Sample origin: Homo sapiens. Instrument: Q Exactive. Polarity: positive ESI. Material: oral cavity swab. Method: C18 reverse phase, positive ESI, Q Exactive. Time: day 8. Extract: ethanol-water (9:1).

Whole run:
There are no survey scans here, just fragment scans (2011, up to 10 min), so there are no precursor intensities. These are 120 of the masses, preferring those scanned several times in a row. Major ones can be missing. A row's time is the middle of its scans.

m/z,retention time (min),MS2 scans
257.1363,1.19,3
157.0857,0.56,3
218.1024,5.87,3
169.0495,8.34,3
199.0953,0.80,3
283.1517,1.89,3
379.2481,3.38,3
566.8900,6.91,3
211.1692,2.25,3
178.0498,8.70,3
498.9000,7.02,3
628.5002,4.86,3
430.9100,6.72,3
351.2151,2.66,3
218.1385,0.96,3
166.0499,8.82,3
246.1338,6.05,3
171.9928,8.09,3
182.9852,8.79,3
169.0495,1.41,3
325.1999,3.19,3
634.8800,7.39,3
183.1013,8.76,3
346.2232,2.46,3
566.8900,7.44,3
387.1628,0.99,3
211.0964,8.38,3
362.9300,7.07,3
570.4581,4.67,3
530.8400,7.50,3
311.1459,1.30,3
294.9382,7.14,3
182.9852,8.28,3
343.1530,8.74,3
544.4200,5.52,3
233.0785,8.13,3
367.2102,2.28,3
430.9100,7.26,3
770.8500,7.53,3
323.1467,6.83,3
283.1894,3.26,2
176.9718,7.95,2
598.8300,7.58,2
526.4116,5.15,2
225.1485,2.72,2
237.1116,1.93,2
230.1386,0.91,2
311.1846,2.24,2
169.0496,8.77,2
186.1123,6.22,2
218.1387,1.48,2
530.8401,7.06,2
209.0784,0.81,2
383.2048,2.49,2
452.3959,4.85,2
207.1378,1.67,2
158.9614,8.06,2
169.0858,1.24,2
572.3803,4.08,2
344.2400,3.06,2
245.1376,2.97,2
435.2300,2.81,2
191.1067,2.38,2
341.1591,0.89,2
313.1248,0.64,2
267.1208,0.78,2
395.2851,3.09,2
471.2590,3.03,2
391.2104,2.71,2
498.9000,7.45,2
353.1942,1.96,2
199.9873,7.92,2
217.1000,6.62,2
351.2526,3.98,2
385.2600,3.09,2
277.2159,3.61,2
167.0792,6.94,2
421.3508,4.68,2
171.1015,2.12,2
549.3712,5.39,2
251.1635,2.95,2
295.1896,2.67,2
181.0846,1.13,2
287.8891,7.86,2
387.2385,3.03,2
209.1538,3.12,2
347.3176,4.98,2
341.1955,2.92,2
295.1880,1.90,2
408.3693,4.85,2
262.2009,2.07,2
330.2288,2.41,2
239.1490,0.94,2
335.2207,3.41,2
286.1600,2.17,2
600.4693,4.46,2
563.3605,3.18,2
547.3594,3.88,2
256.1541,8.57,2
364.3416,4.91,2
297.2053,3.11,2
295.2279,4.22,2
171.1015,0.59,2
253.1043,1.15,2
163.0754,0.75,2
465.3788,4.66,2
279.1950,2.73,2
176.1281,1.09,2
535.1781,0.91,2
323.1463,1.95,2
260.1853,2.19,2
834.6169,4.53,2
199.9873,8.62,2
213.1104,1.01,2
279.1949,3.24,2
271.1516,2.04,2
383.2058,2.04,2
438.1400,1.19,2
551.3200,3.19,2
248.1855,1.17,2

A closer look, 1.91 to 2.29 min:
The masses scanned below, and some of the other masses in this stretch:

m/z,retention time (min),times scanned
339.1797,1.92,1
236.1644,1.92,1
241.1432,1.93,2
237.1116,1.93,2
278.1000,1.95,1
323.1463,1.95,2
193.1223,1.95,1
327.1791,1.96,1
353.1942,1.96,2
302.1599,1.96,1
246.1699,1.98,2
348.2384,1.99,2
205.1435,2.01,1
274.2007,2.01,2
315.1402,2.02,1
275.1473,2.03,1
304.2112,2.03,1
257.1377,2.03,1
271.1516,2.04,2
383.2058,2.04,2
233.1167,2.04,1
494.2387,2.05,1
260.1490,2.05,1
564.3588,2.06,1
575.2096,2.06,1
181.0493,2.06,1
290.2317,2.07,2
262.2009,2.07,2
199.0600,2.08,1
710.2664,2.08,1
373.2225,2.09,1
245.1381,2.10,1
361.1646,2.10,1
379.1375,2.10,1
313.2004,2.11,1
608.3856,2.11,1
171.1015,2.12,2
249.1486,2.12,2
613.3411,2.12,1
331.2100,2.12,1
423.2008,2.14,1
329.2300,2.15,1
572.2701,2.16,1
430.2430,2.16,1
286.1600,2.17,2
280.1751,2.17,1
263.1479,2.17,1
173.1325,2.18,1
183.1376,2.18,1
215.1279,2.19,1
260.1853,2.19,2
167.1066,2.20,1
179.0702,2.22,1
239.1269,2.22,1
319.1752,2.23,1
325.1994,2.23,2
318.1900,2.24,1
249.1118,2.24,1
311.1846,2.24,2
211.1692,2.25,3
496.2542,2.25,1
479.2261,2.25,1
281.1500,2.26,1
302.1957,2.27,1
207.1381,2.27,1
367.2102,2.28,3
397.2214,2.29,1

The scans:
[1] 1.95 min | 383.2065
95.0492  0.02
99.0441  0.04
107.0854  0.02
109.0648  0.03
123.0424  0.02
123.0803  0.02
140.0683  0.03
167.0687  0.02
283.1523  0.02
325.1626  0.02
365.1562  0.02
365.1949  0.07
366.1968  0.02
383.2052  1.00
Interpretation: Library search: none. No formula scored well. Mass differences fit H2O to 365.1949. By mass alone: 107.0854 C8H11+.

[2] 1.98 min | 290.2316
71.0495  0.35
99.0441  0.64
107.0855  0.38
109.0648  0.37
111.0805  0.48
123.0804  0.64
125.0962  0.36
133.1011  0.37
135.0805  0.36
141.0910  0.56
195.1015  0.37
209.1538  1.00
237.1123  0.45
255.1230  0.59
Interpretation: Best ion formula, uncertain: C15H32NO4+.
Assigned peaks: m/z 209.1538 C13H21O2+; m/z 141.0910 C8H13O2+; m/z 111.0805 C7H11O+; m/z 109.0648 C7H9O+; m/z 107.0855 C8H11+; m/z 99.0441 C5H7O2+; m/z 71.0495 C4H7O+

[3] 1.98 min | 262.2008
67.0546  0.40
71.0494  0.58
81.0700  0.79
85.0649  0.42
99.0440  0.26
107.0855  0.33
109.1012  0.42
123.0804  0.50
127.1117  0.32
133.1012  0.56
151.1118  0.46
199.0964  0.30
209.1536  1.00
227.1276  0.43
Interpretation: Likely formula C13H24O4 ([M+NH4]+, ion C13H28NO4+).
Assigned peaks: m/z 209.1536 C13H21O2+; m/z 151.1118 C10H15O+; m/z 127.1117 C8H15O+; m/z 109.1012 C8H13+; m/z 107.0855 C8H11+; m/z 99.0440 C5H7O2+; m/z 85.0649 C5H9O+; m/z 81.0700 C6H9+; m/z 71.0494 C4H7O+; m/z 67.0546 C5H7+

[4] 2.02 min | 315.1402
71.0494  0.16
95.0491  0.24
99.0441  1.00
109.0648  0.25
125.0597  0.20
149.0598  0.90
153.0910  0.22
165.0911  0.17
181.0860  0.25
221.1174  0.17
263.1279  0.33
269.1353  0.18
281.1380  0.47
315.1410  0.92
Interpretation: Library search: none. No formula scored well. Mass differences fit CH2O2 to 269.1353. By mass alone: 71.0494 C4H7O+.

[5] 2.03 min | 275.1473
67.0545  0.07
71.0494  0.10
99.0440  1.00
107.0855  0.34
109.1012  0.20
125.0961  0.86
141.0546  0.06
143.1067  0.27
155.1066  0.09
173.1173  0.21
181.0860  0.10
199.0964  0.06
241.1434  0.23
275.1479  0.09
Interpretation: Likely formula C13H22O6 ([M+H]+, ion C13H23O6+).
Assigned peaks: m/z 275.1479 C13H23O6+ precursor; m/z 199.0964 C10H15O4+; m/z 181.0860 C10H13O3+; m/z 173.1173 C9H17O3+; m/z 155.1066 C9H15O2+; m/z 143.1067 C8H15O2+; m/z 141.0546 C7H9O3+; m/z 109.1012 C8H13+; m/z 107.0855 C8H11+; m/z 99.0440 C5H7O2+; m/z 71.0494 C4H7O+; m/z 67.0545 C5H7+

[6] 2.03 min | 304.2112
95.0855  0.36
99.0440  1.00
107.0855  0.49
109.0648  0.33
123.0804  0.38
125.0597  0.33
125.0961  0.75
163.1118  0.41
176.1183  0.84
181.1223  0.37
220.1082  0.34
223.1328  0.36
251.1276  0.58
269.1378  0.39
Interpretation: Likely formula C15H26O5 ([M+NH4]+, ion C15H30NO5+). Another ion of the same compound would help confirm this.
Assigned peaks: m/z 223.1328 C13H19O3+; m/z 163.1118 C11H15O+; m/z 125.0597 C7H9O2+; m/z 109.0648 C7H9O+; m/z 107.0855 C8H11+; m/z 99.0440 C5H7O2+; m/z 95.0855 C7H11+

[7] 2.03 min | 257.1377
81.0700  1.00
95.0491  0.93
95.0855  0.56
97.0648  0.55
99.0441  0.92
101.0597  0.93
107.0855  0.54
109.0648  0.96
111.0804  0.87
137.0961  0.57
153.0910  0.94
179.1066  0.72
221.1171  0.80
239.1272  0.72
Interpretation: The ion is C13H21O5+. Another ion of the same compound would help confirm this.
Assigned peaks: m/z 239.1272 C13H19O4+; m/z 221.1171 C13H17O3+; m/z 179.1066 C11H15O2+; m/z 153.0910 C9H13O2+; m/z 137.0961 C9H13O+; m/z 111.0804 C7H11O+; m/z 109.0648 C7H9O+; m/z 107.0855 C8H11+; m/z 101.0597 C5H9O2+; m/z 99.0441 C5H7O2+; m/z 97.0648 C6H9O+; m/z 95.0855 C7H11+; m/z 95.0491 C6H7O+; m/z 81.0700 C6H9+

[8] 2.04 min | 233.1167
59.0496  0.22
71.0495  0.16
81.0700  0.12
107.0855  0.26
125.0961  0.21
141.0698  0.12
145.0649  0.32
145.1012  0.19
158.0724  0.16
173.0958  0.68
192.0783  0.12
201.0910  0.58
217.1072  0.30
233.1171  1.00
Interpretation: The ion is C14H17O3+.
Assigned peaks: m/z 233.1171 C14H17O3+ precursor; m/z 201.0910 C13H13O2+; m/z 192.0783 C11H12O3+•; m/z 173.0958 C12H13O+; m/z 158.0724 C11H10O+•; m/z 145.1012 C11H13+; m/z 145.0649 C10H9O+; m/z 141.0698 C11H9+; m/z 107.0855 C8H11+; m/z 81.0700 C6H9+; m/z 71.0495 C4H7O+; m/z 59.0496 C3H7O+

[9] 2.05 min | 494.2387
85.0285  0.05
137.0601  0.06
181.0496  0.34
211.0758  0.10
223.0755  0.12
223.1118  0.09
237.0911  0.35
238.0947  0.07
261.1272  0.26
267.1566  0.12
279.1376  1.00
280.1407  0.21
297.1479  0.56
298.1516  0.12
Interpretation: Likely formula C25H32O9 ([M+NH4]+, ion C25H36NO9+).
Assigned peaks: m/z 297.1479 C19H21O3+; m/z 261.1272 C19H17O+; m/z 237.0911 C16H13O2+; m/z 223.1118 C16H15O+; m/z 223.0755 C15H11O2+; m/z 211.0758 C14H11O2+; m/z 181.0496 C9H9O4+; m/z 137.0601 C8H9O2+; m/z 85.0285 C4H5O2+

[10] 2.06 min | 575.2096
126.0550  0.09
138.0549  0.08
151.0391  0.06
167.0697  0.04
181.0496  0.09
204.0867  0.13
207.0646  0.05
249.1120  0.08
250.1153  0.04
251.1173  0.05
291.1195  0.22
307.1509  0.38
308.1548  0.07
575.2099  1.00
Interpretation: Tentatively Lyoniside, COc1cc(C2c3c(cc(OC)c(O)c3OC)CC(CO)C2COC2OCC(O)C(O)C2O)cc(OC)c1O or a related isomer (C27H36O12, [M+Na]+).
Assigned peaks: m/z 575.2099 C27H36NaO12+ precursor; m/z 307.1509 C15H24NaO5+; m/z 291.1195 C14H20NaO5+; m/z 249.1120 C14H17O4+; m/z 207.0646 C11H11O4+; m/z 181.0496 C9H9O4+; m/z 167.0697 C9H11O3+; m/z 151.0391 C8H7O3+
Ranked candidates for C27H36O12 [M+Na]+: 18% Lyoniside, COc1cc(C2c3c(cc(OC)c(O)c3OC)CC(CO)C2COC2OCC(O)C(O)C2O)cc(OC)c1O; 5% COc1cc(C2c3c(cc(OC)c(OC4OCC(O)C(O)C4O)c3OC)CC(CO)C2CO)cc(OC)c1O; 77% other

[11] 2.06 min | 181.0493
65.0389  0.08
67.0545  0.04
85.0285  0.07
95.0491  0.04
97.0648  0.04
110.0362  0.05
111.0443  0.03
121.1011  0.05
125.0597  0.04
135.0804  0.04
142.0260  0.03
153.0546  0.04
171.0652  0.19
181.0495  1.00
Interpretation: The ion is C9H9O4+. Possibly formed in the source.
Assigned peaks: m/z 181.0495 C9H9O4+ precursor; m/z 153.0546 C8H9O3+; m/z 142.0260 C6H6O4+•; m/z 125.0597 C7H9O2+; m/z 111.0443 C6H7O2+; m/z 110.0362 C6H6O2+•; m/z 97.0648 C6H9O+; m/z 95.0491 C6H7O+; m/z 85.0285 C4H5O2+; m/z 67.0545 C5H7+; m/z 65.0389 C5H5+

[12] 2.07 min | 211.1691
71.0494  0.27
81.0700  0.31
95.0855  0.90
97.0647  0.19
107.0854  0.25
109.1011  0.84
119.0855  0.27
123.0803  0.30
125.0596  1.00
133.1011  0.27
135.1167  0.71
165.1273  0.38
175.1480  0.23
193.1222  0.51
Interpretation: The ion is C13H23O2+.
Assigned peaks: m/z 175.1480 C13H19+; m/z 165.1273 C11H17O+; m/z 135.1167 C10H15+; m/z 125.0596 C7H9O2+; m/z 109.1011 C8H13+; m/z 107.0854 C8H11+; m/z 97.0647 C6H9O+; m/z 95.0855 C7H11+; m/z 81.0700 C6H9+; m/z 71.0494 C4H7O+

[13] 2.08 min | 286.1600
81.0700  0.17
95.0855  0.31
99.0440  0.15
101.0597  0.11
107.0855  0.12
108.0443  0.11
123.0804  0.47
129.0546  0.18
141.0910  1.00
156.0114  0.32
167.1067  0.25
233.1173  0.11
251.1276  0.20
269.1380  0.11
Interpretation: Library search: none. No formula scored well. By mass alone: 107.0855 C8H11+, 95.0855 C7H11+, 81.0700 C6H9+.

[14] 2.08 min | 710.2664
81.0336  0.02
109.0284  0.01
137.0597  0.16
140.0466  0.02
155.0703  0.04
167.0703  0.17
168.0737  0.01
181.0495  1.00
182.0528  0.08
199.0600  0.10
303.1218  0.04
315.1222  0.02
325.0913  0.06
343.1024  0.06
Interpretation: Likely formula C33H40O16 ([M+NH4]+, ion C33H44NO16+). Class: Tannins.
Assigned peaks: m/z 343.1024 C15H19O9+; m/z 325.0913 C15H17O8+; m/z 199.0600 C9H11O5+; m/z 181.0495 C9H9O4+; m/z 167.0703 C9H11O3+; m/z 137.0597 C8H9O2+

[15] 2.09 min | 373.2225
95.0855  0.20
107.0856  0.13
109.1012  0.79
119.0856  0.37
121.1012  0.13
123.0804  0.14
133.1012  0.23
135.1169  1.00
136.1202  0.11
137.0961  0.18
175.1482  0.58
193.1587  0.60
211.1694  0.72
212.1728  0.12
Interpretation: Likely formula C19H32O7 ([M+H]+, ion C19H33O7+). Class: Fatty Acyls.
Assigned peaks: m/z 211.1694 C13H23O2+; m/z 193.1587 C13H21O+; m/z 175.1482 C13H19+; m/z 137.0961 C9H13O+; m/z 135.1169 C10H15+; m/z 119.0856 C9H11+; m/z 109.1012 C8H13+; m/z 107.0856 C8H11+; m/z 95.0855 C7H11+
Ranked candidates for C19H32O7 [M+H]+: 12% CC1=CC(=O)CC(C)(C)C1CCC(C)OC1OC(CO)C(O)C(O)C1O; 88% other

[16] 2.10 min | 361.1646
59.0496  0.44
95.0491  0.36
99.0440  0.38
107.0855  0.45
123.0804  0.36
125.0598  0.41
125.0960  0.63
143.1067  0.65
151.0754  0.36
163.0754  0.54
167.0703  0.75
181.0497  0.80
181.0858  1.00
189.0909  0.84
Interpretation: The ion is C20H25O6+.
Assigned peaks: m/z 189.0909 C12H13O2+; m/z 181.0858 C10H13O3+; m/z 181.0497 C9H9O4+; m/z 167.0703 C9H11O3+; m/z 163.0754 C10H11O2+; m/z 151.0754 C9H11O2+; m/z 143.1067 C8H15O2+; m/z 125.0598 C7H9O2+; m/z 107.0855 C8H11+; m/z 99.0440 C5H7O2+; m/z 95.0491 C6H7O+; m/z 59.0496 C3H7O+

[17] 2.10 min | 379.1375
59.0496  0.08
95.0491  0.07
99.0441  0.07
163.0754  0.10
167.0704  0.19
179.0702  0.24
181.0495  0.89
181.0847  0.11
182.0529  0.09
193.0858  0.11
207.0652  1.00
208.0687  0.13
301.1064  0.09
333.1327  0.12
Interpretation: Best ion formula, uncertain: C19H23O8+.
Assigned peaks: m/z 333.1327 C18H21O6+; m/z 301.1064 C17H17O5+; m/z 207.0652 C11H11O4+; m/z 193.0858 C11H13O3+; m/z 181.0495 C9H9O4+; m/z 179.0702 C10H11O3+; m/z 167.0704 C9H11O3+; m/z 163.0754 C10H11O2+; m/z 99.0441 C5H7O2+; m/z 95.0491 C6H7O+; m/z 59.0496 C3H7O+

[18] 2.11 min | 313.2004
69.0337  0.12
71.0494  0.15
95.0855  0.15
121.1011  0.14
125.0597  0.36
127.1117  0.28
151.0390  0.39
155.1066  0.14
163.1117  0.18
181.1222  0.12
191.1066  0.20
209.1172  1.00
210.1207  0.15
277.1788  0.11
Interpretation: The ion is C17H29O5+.
Assigned peaks: m/z 277.1788 C17H25O3+; m/z 209.1172 C12H17O3+; m/z 181.1222 C11H17O2+; m/z 163.1117 C11H15O+; m/z 155.1066 C9H15O2+; m/z 151.0390 C8H7O3+; m/z 127.1117 C8H15O+; m/z 125.0597 C7H9O2+; m/z 95.0855 C7H11+; m/z 71.0494 C4H7O+; m/z 69.0337 C4H5O+

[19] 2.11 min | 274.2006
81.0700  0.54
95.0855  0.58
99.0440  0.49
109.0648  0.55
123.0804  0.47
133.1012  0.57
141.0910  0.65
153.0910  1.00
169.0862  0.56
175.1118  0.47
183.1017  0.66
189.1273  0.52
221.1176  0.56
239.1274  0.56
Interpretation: Best ion formula, uncertain: C14H28NO4+. This scan alone may not settle the call.
Assigned peaks: m/z 189.1273 C13H17O+; m/z 175.1118 C12H15O+; m/z 141.0910 C8H13O2+; m/z 109.0648 C7H9O+; m/z 99.0440 C5H7O2+; m/z 95.0855 C7H11+; m/z 81.0700 C6H9+

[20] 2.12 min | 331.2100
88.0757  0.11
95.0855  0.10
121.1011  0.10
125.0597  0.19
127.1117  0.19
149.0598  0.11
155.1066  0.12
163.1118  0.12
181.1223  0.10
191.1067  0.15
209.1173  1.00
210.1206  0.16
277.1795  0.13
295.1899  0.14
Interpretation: Best ion formula, uncertain: C17H31O6+. Another ion of the same compound would help confirm this. Much of the strong signal is not assigned to this ion.

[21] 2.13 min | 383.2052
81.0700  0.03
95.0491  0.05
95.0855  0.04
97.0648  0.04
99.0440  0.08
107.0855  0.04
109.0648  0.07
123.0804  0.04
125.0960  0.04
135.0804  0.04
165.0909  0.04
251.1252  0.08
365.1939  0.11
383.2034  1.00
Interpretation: Best ion formula, uncertain: C18H32NaO7+.
Assigned peaks: m/z 383.2034 C18H32NaO7+ precursor; m/z 365.1939 C18H30NaO6+; m/z 251.1252 C12H20NaO4+; m/z 165.0909 C10H13O2+; m/z 109.0648 C7H9O+; m/z 107.0855 C8H11+; m/z 99.0440 C5H7O2+; m/z 97.0648 C6H9O+; m/z 95.0855 C7H11+; m/z 95.0491 C6H7O+; m/z 81.0700 C6H9+

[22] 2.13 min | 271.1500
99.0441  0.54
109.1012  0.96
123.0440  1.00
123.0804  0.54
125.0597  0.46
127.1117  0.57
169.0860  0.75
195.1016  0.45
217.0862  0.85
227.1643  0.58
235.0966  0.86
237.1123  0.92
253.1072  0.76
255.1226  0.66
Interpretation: Best ion formula, uncertain: C12H24NaO5+. This scan alone may not settle the call.
Assigned peaks: m/z 169.0860 C9H13O3+; m/z 127.1117 C8H15O+; m/z 125.0597 C7H9O2+; m/z 123.0440 C7H7O2+; m/z 109.1012 C8H13+; m/z 99.0441 C5H7O2+

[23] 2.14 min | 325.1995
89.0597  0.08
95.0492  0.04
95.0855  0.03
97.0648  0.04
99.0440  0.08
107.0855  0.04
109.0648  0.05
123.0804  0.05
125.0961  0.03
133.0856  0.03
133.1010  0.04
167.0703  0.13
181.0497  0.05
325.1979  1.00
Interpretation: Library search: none. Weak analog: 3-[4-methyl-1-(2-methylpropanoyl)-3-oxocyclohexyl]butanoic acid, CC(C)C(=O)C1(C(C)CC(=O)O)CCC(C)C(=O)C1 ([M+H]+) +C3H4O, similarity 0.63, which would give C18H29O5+. Ranked ion formulas (unconfirmed): C18H29O5+ 0.86. Under C18H29O5+: assigned product ions: 181.0497 C9H9O4+, 167.0703 C9H11O3+, 109.0648 C7H9O+, 107.0855 C8H11+, 99.0440 C5H7O2+, 97.0648 C6H9O+, 95.0855 C7H11+, 95.0492 C6H7O+.

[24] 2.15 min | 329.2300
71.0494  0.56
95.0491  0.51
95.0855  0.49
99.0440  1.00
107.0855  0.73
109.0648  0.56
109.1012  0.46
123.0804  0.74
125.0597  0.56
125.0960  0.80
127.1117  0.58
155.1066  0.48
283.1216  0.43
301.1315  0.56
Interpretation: Likely formula C18H32O5 ([M+H]+, ion C18H33O5+).
Assigned peaks: m/z 155.1066 C9H15O2+; m/z 127.1117 C8H15O+; m/z 125.0597 C7H9O2+; m/z 109.1012 C8H13+; m/z 109.0648 C7H9O+; m/z 107.0855 C8H11+; m/z 99.0440 C5H7O2+; m/z 95.0855 C7H11+; m/z 95.0491 C6H7O+; m/z 71.0494 C4H7O+

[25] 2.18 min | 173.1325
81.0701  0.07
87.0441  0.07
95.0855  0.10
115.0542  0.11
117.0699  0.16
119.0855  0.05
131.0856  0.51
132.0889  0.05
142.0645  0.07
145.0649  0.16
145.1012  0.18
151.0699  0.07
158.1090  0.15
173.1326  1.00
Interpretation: The ion is C13H17+.
Assigned peaks: m/z 173.1326 C13H17+ precursor; m/z 158.1090 C12H14+•; m/z 145.1012 C11H13+; m/z 131.0856 C10H11+; m/z 119.0855 C9H11+; m/z 117.0699 C9H9+; m/z 115.0542 C9H7+; m/z 95.0855 C7H11+; m/z 81.0701 C6H9+

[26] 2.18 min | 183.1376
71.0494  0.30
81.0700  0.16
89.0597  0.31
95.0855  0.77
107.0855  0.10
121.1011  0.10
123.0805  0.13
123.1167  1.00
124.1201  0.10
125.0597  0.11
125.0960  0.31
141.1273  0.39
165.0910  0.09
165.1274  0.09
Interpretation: The ion is C11H19O2+.
Assigned peaks: m/z 165.1274 C11H17O+; m/z 141.1273 C9H17O+; m/z 125.0597 C7H9O2+; m/z 123.1167 C9H15+; m/z 107.0855 C8H11+; m/z 95.0855 C7H11+; m/z 81.0700 C6H9+; m/z 71.0494 C4H7O+

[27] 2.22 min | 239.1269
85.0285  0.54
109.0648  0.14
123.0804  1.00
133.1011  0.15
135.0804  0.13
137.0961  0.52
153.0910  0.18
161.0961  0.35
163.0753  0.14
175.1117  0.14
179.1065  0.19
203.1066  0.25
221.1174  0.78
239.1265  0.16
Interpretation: Likely formula C13H18O4 ([M+H]+, ion C13H19O4+).
Assigned peaks: m/z 239.1265 C13H19O4+ precursor; m/z 221.1174 C13H17O3+; m/z 203.1066 C13H15O2+; m/z 179.1065 C11H15O2+; m/z 175.1117 C12H15O+; m/z 163.0753 C10H11O2+; m/z 161.0961 C11H13O+; m/z 153.0910 C9H13O2+; m/z 137.0961 C9H13O+; m/z 109.0648 C7H9O+; m/z 85.0285 C4H5O2+

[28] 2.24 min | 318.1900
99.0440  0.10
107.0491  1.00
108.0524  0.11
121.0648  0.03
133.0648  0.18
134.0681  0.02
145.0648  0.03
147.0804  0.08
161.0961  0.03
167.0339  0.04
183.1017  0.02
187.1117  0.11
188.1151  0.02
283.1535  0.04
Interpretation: Likely formula C15H24O6 ([M+NH4]+, ion C15H28NO6+).
Assigned peaks: m/z 187.1117 C13H15O+; m/z 147.0804 C10H11O+; m/z 133.0648 C9H9O+; m/z 107.0491 C7H7O+; m/z 99.0440 C5H7O2+

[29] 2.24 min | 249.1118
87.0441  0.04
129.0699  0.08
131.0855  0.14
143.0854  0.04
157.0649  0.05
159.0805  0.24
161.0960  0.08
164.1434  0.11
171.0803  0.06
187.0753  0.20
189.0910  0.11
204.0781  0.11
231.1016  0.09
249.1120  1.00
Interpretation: The ion is C14H17O4+.
Assigned peaks: m/z 249.1120 C14H17O4+ precursor; m/z 231.1016 C14H15O3+; m/z 204.0781 C12H12O3+•; m/z 189.0910 C12H13O2+; m/z 187.0753 C12H11O2+; m/z 171.0803 C12H11O+; m/z 161.0960 C11H13O+; m/z 159.0805 C11H11O+; m/z 157.0649 C11H9O+; m/z 143.0854 C11H11+; m/z 131.0855 C10H11+; m/z 129.0699 C10H9+; m/z 87.0441 C4H7O2+

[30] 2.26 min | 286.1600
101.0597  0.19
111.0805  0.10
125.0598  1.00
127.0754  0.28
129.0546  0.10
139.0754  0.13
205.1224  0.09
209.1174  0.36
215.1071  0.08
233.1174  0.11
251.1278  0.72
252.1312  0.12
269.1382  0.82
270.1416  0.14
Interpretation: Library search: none. No formula scored well.

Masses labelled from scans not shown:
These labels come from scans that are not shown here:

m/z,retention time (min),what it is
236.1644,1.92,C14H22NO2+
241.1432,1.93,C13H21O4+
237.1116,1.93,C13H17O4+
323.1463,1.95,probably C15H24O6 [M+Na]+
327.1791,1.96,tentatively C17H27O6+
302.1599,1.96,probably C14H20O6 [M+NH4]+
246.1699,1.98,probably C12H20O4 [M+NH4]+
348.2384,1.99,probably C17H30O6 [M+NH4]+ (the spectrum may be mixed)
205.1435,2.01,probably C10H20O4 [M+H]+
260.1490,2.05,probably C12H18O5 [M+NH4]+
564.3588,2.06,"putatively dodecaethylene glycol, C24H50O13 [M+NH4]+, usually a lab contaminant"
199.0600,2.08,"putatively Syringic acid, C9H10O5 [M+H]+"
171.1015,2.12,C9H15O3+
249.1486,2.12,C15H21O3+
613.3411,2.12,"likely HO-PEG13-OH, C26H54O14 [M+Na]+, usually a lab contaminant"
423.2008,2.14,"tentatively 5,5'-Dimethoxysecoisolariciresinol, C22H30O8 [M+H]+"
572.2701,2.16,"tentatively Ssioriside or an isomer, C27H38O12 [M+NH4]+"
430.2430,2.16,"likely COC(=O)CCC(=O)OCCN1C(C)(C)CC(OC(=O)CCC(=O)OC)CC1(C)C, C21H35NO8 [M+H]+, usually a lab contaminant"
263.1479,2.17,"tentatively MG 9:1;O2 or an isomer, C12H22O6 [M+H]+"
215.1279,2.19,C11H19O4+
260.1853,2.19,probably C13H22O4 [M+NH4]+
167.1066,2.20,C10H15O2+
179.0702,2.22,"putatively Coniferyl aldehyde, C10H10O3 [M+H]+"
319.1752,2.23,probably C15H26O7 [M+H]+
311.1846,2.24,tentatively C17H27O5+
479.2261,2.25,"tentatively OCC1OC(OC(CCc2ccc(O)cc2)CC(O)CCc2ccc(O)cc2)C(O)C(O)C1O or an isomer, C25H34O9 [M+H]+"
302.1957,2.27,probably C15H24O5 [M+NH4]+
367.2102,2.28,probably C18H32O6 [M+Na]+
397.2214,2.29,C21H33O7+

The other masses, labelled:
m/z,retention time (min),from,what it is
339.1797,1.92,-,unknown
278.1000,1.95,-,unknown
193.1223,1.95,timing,probably [M+H-2H2O]+ of the molecule that gives 246.1699 (C12H20O4)
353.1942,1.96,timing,probably [M+Na]+ of the molecule that gives 348.2384 (C17H30O6)
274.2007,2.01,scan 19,tentatively C14H28NO4+
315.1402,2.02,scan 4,unknown
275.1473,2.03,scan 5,probably C13H22O6 [M+H]+
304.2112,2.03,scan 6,probably C15H26O5 [M+NH4]+
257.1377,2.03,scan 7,probably C13H21O5+
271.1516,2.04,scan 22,tentatively C12H24NaO5+
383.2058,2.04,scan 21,tentatively C18H32NaO7+
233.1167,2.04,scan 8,C14H17O3+
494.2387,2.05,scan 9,probably C25H32O9 [M+NH4]+
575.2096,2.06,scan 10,"tentatively Lyoniside or an isomer, C27H36O12 [M+Na]+"
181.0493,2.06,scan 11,C9H9O4+
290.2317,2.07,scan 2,tentatively C15H32NO4+
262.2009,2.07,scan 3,probably C13H24O4 [M+NH4]+
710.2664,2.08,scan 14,probably C33H40O16 [M+NH4]+
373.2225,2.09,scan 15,probably C19H32O7 [M+H]+
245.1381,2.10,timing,probably [M+H-H2O]+ of the molecule that gives 263.1479 (tentatively MG 9:1;O2 or an isomer)
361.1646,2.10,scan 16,C20H25O6+
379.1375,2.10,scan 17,tentatively C19H23O8+
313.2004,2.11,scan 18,C17H29O5+
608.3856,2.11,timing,"probably [M+NH4]+ of the molecule that gives 613.3411 (likely HO-PEG13-OH), usually a lab contaminant"
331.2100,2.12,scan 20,tentatively C17H31O6+ (the spectrum may be mixed)
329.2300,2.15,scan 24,probably C18H32O5 [M+H]+
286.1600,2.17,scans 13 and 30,unknown
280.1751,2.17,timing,probably [M+NH4]+ of the molecule that gives 263.1479 (tentatively MG 9:1;O2 or an isomer)
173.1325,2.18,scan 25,C13H17+
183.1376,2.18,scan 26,C11H19O2+
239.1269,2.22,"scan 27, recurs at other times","probably C13H18O4 [M+H]+ (perhaps background, or a peak's tail)"
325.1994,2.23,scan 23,unknown
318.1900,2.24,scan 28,probably C15H24O6 [M+NH4]+
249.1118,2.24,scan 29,C14H17O4+
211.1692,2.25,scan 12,C13H23O2+
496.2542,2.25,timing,probably [M+NH4]+ of the molecule that gives 479.2261 (C25H34O9)
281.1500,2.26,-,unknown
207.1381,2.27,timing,probably [M+H-2H2O]+ of the molecule that gives 260.1853 (C13H22O4)

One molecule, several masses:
- At 1.98 min, 2 masses probably come from one molecule, C12H20O4: 246.1699 [M+NH4]+ and 193.1223 [M+H-2H2O]+.
- At 1.99 min, 2 masses probably come from one molecule, C17H30O6: 348.2384 [M+NH4]+ and 353.1942 [M+Na]+.
- At 2.12 min, 2 masses probably come from one molecule, likely HO-PEG13-OH (C26H54O14), usually a lab contaminant: 613.3411 [M+Na]+ and 608.3856 [M+NH4]+.
- At 2.17 min, 3 masses probably come from one molecule, tentatively MG 9:1;O2 or an isomer (C12H22O6): 263.1479 [M+H]+, 280.1751 [M+NH4]+ and 245.1381 [M+H-H2O]+.
- At 2.19 min, 2 masses probably come from one molecule, C13H22O4: 260.1853 [M+NH4]+ and 207.1381 [M+H-2H2O]+.
- At 2.25 min, 2 masses probably come from one molecule, tentatively OCC1OC(OC(CCc2ccc(O)cc2)CC(O)CCc2ccc(O)cc2)C(O)C(O)C1O or an isomer (C25H34O9): 479.2261 [M+H]+ and 496.2542 [M+NH4]+.